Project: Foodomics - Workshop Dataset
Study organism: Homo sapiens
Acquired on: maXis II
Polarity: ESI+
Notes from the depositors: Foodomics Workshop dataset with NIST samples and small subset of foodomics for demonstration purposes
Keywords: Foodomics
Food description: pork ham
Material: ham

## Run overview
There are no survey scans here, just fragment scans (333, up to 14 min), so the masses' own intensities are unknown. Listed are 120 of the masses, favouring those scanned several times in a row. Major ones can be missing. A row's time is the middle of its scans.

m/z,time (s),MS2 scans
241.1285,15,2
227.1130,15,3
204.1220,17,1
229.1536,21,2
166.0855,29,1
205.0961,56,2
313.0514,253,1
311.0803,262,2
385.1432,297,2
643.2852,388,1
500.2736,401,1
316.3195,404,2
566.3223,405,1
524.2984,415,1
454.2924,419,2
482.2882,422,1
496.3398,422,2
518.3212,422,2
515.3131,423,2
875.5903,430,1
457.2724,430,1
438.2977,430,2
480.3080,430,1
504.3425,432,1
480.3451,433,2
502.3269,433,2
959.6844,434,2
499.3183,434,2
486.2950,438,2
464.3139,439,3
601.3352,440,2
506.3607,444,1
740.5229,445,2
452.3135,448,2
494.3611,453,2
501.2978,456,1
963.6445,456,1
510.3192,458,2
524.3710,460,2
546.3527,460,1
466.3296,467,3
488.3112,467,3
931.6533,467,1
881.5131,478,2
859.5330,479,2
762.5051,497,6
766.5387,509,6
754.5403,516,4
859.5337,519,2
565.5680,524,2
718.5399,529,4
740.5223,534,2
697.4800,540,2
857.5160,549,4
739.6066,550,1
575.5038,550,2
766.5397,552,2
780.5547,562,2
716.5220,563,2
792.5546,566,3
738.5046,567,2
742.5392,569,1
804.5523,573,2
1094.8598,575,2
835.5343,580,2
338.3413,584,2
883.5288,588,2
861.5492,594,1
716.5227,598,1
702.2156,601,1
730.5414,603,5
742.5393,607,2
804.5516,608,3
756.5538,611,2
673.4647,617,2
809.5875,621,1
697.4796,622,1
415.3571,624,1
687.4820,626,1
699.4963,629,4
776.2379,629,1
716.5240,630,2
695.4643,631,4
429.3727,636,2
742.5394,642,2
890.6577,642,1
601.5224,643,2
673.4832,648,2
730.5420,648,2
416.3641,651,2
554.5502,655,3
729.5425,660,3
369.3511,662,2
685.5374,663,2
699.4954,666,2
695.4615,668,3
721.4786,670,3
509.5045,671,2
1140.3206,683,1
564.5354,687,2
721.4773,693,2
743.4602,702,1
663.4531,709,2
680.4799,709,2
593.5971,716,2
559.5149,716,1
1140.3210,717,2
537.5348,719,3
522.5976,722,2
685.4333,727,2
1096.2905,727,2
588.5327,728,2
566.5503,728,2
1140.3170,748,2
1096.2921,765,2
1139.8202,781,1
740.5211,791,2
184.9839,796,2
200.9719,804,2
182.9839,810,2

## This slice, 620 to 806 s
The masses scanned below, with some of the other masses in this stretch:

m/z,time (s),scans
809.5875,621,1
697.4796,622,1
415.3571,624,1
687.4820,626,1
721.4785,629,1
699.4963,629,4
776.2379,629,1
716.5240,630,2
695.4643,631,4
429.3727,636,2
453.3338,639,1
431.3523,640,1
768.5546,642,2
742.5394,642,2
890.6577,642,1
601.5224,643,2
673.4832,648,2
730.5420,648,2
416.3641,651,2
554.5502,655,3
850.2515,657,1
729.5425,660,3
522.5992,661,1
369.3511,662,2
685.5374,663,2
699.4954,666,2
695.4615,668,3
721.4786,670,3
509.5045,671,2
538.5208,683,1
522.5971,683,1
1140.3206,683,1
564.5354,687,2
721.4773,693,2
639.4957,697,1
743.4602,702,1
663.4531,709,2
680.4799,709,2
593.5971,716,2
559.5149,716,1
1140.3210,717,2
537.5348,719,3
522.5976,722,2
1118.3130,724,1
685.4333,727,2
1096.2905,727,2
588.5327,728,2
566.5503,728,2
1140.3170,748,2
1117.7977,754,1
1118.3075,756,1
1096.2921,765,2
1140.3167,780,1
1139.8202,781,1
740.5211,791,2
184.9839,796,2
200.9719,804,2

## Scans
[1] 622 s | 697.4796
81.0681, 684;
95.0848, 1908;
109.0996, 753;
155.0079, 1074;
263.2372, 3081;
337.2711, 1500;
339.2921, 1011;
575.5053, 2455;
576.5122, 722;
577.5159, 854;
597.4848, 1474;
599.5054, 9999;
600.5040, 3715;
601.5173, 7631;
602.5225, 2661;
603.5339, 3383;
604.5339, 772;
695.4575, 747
Fragments: 601.5173 C39H69O4+, 337.2711 C21H37O3+, 95.0848 C7H11+. Ion formula C39H70O8P+; adduct and structure open.

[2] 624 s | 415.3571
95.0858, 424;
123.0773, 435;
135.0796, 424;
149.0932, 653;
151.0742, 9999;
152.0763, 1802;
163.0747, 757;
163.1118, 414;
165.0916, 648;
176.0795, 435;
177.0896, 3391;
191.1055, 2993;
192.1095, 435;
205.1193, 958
Fragment formulas: 177.0896 C11H13O2+, 151.0742 C9H11O2+. Tentative composition C28H47O2+. Class: Prenol lipids.
Candidates for C28H46O2 [M+H]+, with the chance of each:
CC(C)=CCCC(C)CCCC(C)CCCC1(C)CCc2cc(O)c(C)c(C)c2O1 (28%)
CC(C)=CCCC(C)CCCC(C)CCCC1(C)CCc2c(C)c(O)cc(C)c2O1 (13%)
something else (59%)

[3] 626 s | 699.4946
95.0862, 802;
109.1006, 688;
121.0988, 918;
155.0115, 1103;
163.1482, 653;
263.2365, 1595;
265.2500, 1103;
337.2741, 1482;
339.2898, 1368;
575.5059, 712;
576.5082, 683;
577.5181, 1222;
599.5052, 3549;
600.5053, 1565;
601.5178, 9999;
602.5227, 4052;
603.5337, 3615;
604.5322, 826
Assigned ions: 603.5337 C39H71O4+, 601.5178 C39H69O4+, 577.5181 C37H69O4+, 265.2500 C18H33O+, 263.2365 C18H31O+, 109.1006 C8H13+. [M+H]+ of PA 36:3, C39H71O8P.

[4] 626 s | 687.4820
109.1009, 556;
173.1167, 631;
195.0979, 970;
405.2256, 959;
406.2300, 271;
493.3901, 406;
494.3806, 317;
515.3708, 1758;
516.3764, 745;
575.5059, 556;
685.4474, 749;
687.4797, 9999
Tentative composition C39H68NaO8+.

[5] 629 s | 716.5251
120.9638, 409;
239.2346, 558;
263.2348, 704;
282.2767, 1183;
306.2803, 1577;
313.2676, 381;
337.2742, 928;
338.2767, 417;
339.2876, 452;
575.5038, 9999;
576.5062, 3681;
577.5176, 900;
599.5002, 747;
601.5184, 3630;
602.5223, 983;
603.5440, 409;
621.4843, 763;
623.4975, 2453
phosphatidylethanolamine; PE 34:2; C39H74NO8P; [M+H]+. Only the total of carbons and double bonds is known.

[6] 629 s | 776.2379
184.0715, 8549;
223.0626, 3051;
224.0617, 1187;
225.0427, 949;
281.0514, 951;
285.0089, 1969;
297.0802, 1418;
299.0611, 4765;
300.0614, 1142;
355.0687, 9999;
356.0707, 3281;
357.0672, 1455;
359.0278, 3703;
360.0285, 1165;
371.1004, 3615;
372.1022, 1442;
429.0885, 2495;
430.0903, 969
Likely siloxane background ion.

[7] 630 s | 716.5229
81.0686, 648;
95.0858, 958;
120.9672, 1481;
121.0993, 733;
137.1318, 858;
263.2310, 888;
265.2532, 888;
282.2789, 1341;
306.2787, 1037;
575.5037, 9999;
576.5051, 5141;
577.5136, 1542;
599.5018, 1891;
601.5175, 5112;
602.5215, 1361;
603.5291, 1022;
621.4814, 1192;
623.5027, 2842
[M+H]+ of PE 34:2, C39H74NO8P (rule-based lipid annotation). Only the total of carbons and double bonds is known.

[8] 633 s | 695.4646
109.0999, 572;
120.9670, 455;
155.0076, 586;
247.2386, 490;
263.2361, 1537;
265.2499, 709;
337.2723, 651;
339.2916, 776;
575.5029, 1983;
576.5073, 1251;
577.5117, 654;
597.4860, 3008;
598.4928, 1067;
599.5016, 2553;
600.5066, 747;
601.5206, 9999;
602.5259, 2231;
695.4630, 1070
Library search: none. No confident formula. Precursor loses H3PO4 to 597.4860. By mass alone: 109.0999 C8H13+.

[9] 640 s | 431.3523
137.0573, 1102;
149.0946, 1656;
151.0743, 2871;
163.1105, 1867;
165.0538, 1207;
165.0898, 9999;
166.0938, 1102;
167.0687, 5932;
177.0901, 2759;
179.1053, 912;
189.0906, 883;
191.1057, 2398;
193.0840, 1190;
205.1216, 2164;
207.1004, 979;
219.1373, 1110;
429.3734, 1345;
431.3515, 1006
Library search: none. Ranked ion formulas (unconfirmed): C28H47O3+, score 0.84.

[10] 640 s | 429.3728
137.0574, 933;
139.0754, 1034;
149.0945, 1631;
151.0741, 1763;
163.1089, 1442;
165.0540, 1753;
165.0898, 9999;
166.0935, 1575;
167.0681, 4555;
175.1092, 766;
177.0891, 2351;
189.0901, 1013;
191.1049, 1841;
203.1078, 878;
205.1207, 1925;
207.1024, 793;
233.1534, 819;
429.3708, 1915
Fragments: 205.1207 C13H17O2+, 191.1049 C12H15O2+, 177.0891 C11H13O2+, 165.0898 C10H13O2+, 151.0741 C9H11O2+, 149.0945 C10H13O+. Tentative composition C29H49O2+.

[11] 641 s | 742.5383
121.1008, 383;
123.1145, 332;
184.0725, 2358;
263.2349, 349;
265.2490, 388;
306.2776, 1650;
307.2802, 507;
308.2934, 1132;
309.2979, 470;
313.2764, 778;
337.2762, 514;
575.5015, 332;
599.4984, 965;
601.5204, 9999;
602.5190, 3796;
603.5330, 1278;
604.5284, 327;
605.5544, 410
Ion formula C41H77NO8P+; adduct and structure open.

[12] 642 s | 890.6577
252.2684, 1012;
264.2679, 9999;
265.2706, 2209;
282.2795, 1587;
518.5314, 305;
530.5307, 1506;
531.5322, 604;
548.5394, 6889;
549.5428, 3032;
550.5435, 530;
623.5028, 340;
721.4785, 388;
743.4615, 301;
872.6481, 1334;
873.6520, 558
Assigned ions: 548.5394 C36H70NO2+, 264.2679 C18H34N+. C48H92NO13+; most likely C48H91NO13 as [M+H]+. No structure assigned. Class: Sphingolipids.

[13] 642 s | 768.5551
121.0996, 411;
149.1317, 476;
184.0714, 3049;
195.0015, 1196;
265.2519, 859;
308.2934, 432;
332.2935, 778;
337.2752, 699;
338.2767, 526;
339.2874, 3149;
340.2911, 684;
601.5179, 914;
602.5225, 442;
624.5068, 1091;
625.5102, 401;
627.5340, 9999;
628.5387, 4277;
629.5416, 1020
Peaks explained: 627.5340 C41H71O4+, 339.2874 C21H39O3+. Ion formula C43H79NO8P+; adduct and structure open. Class: Glycerophospholipids.

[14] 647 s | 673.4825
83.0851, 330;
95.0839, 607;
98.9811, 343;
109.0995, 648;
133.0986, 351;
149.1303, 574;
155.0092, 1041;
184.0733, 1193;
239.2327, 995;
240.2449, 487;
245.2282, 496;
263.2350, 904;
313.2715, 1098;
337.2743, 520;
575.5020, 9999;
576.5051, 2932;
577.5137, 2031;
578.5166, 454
Fragment formulas: 577.5137 C37H69O4+, 575.5020 C37H67O4+, 313.2715 C19H37O3+. C37H70O8P+; most likely C37H69O8P as [M+H]+. No structure assigned. Class: Glycerophospholipids.

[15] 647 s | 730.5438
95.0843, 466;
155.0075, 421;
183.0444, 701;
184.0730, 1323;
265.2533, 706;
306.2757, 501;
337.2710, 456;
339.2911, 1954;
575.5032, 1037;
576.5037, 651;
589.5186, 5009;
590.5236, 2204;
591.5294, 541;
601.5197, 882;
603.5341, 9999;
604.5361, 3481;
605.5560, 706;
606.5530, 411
Ion formula C40H77NO8P+; adduct and structure open. Class: Glycerophospholipids.

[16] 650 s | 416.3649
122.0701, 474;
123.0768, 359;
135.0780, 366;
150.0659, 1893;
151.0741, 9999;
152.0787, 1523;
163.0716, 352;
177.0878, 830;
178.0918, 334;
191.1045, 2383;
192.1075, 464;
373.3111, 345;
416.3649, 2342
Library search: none. Ranked ion formulas (unconfirmed): C24H51NO2P+, score 0.18.

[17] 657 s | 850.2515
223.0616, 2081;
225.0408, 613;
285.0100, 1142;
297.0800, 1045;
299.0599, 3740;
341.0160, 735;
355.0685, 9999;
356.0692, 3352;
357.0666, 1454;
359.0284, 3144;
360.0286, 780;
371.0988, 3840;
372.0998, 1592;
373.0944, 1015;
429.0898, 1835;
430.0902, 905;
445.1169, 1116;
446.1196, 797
Likely siloxane background ion.

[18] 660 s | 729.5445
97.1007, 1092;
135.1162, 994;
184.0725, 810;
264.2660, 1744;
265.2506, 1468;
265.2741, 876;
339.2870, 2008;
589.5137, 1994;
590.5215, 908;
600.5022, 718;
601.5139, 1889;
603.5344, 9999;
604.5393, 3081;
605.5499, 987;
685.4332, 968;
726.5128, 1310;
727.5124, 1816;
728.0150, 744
Ion formula C41H78O8P+; adduct and structure open.

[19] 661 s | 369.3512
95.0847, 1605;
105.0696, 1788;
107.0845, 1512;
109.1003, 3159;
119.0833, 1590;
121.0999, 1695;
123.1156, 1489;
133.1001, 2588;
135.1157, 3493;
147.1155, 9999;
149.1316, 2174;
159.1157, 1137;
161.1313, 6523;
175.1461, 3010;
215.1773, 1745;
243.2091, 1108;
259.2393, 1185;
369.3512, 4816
Fragments: 161.1313 C12H17+, 147.1155 C11H15+. Ion formula C27H45+; adduct and structure open. Class: Steroids and steroid derivatives.

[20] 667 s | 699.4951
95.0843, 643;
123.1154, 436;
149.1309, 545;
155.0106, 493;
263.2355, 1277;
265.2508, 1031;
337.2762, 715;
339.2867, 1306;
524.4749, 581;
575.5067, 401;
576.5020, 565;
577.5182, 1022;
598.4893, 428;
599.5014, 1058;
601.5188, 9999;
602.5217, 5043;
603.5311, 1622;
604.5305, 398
Fragments: 603.5311 C39H71O4+, 599.5014 C39H67O4+, 577.5182 C37H69O4+, 339.2867 C21H39O3+, 265.2508 C18H33O+, 263.2355 C18H31O+. Ion formula C39H72O8P+; adduct and structure open.

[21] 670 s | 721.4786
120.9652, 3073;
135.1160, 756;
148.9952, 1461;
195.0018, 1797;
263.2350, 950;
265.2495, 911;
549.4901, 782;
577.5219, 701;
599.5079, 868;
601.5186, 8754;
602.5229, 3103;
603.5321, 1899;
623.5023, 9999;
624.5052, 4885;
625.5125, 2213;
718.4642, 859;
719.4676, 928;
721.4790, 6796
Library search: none. No confident formula. By mass alone: 135.1160 C10H15+.

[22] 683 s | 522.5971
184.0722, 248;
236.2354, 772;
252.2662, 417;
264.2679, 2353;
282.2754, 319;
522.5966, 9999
Ion formula C36H76N+; adduct and structure open.

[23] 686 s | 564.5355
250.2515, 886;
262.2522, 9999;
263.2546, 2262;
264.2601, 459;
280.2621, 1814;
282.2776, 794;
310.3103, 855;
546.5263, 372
Tentatively the lipid Cer 36:2;O2 (C36H69NO3, [M+H]+).

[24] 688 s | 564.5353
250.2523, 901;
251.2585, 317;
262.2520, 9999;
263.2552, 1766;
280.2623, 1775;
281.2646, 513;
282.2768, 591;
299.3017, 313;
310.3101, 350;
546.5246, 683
C36H70NO3+; most likely C36H69NO3 as [M+H]+. No structure assigned. Class: Sphingolipids.

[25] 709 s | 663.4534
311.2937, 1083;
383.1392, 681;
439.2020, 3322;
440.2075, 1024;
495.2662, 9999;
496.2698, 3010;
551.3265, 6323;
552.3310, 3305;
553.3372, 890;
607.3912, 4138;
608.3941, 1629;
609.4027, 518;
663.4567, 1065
Fragment formulas: 551.3265 C34H48O4P+, 439.2020 C26H32O4P+, 383.1392 C22H24O4P+. [M+H]+, C42H63O4P, CC(C)(C)c1ccc(OP(=O)(Oc2ccc(C(C)(C)C)cc2C(C)(C)C)Oc2ccc(C(C)(C)C)cc2C(C)(C)C)c(C(C)(C)C)c1, Tris(2,4-di-tert-butylphenyl)phosphate [level 2]

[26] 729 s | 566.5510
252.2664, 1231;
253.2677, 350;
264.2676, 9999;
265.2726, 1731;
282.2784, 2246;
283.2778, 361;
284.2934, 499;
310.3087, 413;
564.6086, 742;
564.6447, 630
Fragments are those of a ceramide. Mass fits Cer 18:1;O2/18:0, C36H71NO3, as [M+H]+.

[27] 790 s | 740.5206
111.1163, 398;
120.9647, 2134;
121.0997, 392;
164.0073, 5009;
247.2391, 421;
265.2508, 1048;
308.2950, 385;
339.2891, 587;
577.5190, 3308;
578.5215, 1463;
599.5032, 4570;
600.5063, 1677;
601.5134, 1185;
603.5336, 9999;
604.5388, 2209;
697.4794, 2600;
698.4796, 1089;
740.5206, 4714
C41H75NO8P+; most likely C41H74NO8P as [M+H]+. No structure assigned. Class: Glycerophospholipids. This scan alone may not settle the call.

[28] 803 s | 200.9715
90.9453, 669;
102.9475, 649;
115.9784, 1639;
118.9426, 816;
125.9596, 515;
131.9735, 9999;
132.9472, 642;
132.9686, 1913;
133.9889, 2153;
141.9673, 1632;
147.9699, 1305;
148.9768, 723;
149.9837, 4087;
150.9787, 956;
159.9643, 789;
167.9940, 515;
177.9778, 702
Likely inorganic or metal-containing ion.

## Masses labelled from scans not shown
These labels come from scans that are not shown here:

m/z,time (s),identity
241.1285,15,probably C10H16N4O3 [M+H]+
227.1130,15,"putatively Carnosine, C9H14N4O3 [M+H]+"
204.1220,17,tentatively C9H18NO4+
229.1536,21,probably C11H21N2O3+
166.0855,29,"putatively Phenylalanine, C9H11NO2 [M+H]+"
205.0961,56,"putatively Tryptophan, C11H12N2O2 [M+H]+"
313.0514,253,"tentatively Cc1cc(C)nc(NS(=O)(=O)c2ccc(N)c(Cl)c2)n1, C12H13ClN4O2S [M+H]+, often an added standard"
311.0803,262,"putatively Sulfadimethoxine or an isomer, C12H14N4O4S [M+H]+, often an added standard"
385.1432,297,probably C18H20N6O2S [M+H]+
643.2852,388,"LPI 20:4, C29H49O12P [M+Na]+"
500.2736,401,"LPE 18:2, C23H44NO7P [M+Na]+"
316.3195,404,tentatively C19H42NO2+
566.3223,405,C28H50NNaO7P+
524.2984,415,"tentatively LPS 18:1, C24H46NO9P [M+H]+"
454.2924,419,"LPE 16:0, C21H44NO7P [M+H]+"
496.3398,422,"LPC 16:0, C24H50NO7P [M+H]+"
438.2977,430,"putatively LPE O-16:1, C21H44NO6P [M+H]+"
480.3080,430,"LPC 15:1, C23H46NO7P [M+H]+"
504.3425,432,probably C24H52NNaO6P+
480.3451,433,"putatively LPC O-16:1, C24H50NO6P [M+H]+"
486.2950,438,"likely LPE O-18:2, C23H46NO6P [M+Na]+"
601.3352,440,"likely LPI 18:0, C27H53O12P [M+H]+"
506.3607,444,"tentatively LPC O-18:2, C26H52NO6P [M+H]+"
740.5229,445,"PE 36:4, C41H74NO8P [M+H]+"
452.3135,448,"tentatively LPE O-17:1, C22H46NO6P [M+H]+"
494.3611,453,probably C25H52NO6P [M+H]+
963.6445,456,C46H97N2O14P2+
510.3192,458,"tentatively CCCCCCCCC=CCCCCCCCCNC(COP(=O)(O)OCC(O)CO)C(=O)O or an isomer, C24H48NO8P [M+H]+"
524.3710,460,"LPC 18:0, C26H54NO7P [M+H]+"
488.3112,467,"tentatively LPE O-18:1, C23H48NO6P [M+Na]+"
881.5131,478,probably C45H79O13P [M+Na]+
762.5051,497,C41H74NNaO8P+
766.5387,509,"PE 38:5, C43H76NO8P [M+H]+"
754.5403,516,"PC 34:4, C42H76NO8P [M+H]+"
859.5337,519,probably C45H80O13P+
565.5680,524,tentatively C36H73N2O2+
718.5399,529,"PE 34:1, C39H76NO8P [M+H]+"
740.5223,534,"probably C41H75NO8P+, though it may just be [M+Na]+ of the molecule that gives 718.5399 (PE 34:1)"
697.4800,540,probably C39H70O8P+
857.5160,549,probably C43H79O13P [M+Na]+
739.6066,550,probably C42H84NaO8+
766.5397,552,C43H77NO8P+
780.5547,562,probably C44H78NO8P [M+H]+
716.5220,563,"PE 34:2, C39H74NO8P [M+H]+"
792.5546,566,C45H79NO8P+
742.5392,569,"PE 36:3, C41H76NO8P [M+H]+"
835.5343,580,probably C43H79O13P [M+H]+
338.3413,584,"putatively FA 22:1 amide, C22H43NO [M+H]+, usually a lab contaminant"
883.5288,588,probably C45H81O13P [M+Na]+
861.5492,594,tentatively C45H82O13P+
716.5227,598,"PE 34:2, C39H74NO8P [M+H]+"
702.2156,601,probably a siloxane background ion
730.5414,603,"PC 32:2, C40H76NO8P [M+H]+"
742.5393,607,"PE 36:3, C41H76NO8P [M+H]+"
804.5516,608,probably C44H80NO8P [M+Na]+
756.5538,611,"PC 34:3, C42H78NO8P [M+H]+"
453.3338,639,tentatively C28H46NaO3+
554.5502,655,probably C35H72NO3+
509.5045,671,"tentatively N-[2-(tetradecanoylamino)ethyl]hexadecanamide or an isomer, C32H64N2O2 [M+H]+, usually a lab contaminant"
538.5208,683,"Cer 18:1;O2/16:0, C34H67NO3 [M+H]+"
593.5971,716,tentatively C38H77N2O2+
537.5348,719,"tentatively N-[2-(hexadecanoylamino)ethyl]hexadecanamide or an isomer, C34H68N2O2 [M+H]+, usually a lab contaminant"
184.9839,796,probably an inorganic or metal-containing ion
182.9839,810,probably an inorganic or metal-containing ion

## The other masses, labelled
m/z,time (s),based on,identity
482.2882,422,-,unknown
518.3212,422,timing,probably [M+Na]+ of the molecule that gives 496.3398 (LPC 16:0)
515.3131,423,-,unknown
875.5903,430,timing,probably [2M+H]+ of the molecule that gives 438.2977 (putatively LPE O-16:1)
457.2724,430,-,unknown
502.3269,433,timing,probably [M+Na]+ of the molecule that gives 480.3451 (putatively LPC O-16:1)
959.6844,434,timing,probably [2M+H]+ of the molecule that gives 480.3451 (putatively LPC O-16:1)
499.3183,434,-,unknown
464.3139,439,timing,probably [M+H]+ of the molecule that gives 486.2950 (likely LPE O-18:2)
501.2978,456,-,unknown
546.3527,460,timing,probably [M+Na]+ of the molecule that gives 524.3710 (LPC 18:0)
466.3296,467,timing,probably [M+H]+ of the molecule that gives 488.3112 (tentatively LPE O-18:1)
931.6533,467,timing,probably [2M+H]+ of the molecule that gives 488.3112 (tentatively LPE O-18:1)
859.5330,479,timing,probably [M+H]+ of the molecule that gives 881.5131 (C45H79O13P)
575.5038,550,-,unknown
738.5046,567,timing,probably [M+Na]+ of the molecule that gives 716.5220 (PE 34:2)
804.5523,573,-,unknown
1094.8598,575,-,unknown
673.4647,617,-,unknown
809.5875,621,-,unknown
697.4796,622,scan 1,probably C39H70O8P+
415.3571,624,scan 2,tentatively C28H47O2+
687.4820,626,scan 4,tentatively C39H68NaO8+
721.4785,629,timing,probably [M+Na]+ of the molecule that gives 699.4963 (PA 36:3)
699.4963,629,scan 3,"PA 36:3, C39H71O8P [M+H]+"
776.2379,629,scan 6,probably a siloxane background ion
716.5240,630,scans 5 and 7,"PE 34:2, C39H74NO8P [M+H]+"
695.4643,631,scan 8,unknown
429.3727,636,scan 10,tentatively C29H49O2+
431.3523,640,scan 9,unknown
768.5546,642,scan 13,C43H79NO8P+
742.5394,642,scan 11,probably C41H77NO8P+
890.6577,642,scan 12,probably C48H91NO13 [M+H]+
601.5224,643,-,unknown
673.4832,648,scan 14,probably C37H69O8P [M+H]+
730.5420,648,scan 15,C40H77NO8P+
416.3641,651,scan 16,unknown
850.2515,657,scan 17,probably a siloxane background ion
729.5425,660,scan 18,probably C41H78O8P+
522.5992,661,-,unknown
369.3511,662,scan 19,C27H45+
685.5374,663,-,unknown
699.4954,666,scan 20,C39H72O8P+
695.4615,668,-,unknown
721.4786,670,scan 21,unknown
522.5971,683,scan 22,probably C36H76N+
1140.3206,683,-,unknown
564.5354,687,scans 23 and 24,"tentatively Cer 36:2;O2, C36H69NO3 [M+H]+"
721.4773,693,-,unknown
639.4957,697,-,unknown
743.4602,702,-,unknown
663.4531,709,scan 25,"putatively Tris(2,4-di-tert-butylphenyl)phosphate, C42H63O4P [M+H]+, usually a lab contaminant"
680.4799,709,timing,"probably [M+NH4]+ of the molecule that gives 663.4531 (putatively Tris(2,4-di-tert-butylphenyl)phosphate), usually a lab contaminant"
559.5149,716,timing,"probably [M+Na]+ of the molecule that gives 537.5348 (tentatively N-[2-(hexadecanoylamino)ethyl]hexadecanamide or an isomer), usually a lab contaminant"
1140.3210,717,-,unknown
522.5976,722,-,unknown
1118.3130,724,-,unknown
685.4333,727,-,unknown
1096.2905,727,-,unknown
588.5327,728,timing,probably [M+Na]+ of the molecule that gives 566.5503 (Cer 18:1;O2/18:0)
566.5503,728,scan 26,"Cer 18:1;O2/18:0, C36H71NO3 [M+H]+"
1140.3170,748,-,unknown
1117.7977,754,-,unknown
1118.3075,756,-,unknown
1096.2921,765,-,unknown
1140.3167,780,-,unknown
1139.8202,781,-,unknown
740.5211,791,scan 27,probably C41H74NO8P [M+H]+
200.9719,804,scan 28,probably an inorganic or metal-containing ion

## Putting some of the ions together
- At 422 s, 2 masses probably come from one molecule, LPC 16:0 (C24H50NO7P): 496.3398 [M+H]+ and 518.3212 [M+Na]+.
- At 430 s, 2 masses probably come from one molecule, putatively LPE O-16:1 (C21H44NO6P): 438.2977 [M+H]+ and 875.5903 [2M+H]+.
- At 433 s, 3 masses probably come from one molecule, putatively LPC O-16:1 (C24H50NO6P): 480.3451 [M+H]+, 502.3269 [M+Na]+ and 959.6844 [2M+H]+.
- At 438 s, 2 masses probably come from one molecule, likely LPE O-18:2 (C23H46NO6P): 486.2950 [M+Na]+ and 464.3139 [M+H]+.
- At 460 s, 2 masses probably come from one molecule, LPC 18:0 (C26H54NO7P): 524.3710 [M+H]+ and 546.3527 [M+Na]+.
- At 467 s, 3 masses probably come from one molecule, tentatively LPE O-18:1 (C23H48NO6P): 488.3112 [M+Na]+, 466.3296 [M+H]+ and 931.6533 [2M+H]+.
- At 478 s, 2 masses probably come from one molecule, C45H79O13P: 881.5131 [M+Na]+ and 859.5330 [M+H]+.
- At 563 s, 2 masses probably come from one molecule, PE 34:2 (C39H74NO8P): 716.5220 [M+H]+ and 738.5046 [M+Na]+.
- At 629 s, 2 masses probably come from one molecule, PA 36:3 (C39H71O8P): 699.4963 [M+H]+ and 721.4785 [M+Na]+.
- At 709 s, 2 masses probably come from one molecule, putatively Tris(2,4-di-tert-butylphenyl)phosphate (C42H63O4P), usually a lab contaminant: 663.4531 [M+H]+ and 680.4799 [M+NH4]+.
- At 719 s, 2 masses probably come from one molecule, tentatively N-[2-(hexadecanoylamino)ethyl]hexadecanamide or an isomer (C34H68N2O2), usually a lab contaminant: 537.5348 [M+H]+ and 559.5149 [M+Na]+.
- At 728 s, 2 masses probably come from one molecule, Cer 18:1;O2/18:0 (C36H71NO3): 566.5503 [M+H]+ and 588.5327 [M+Na]+.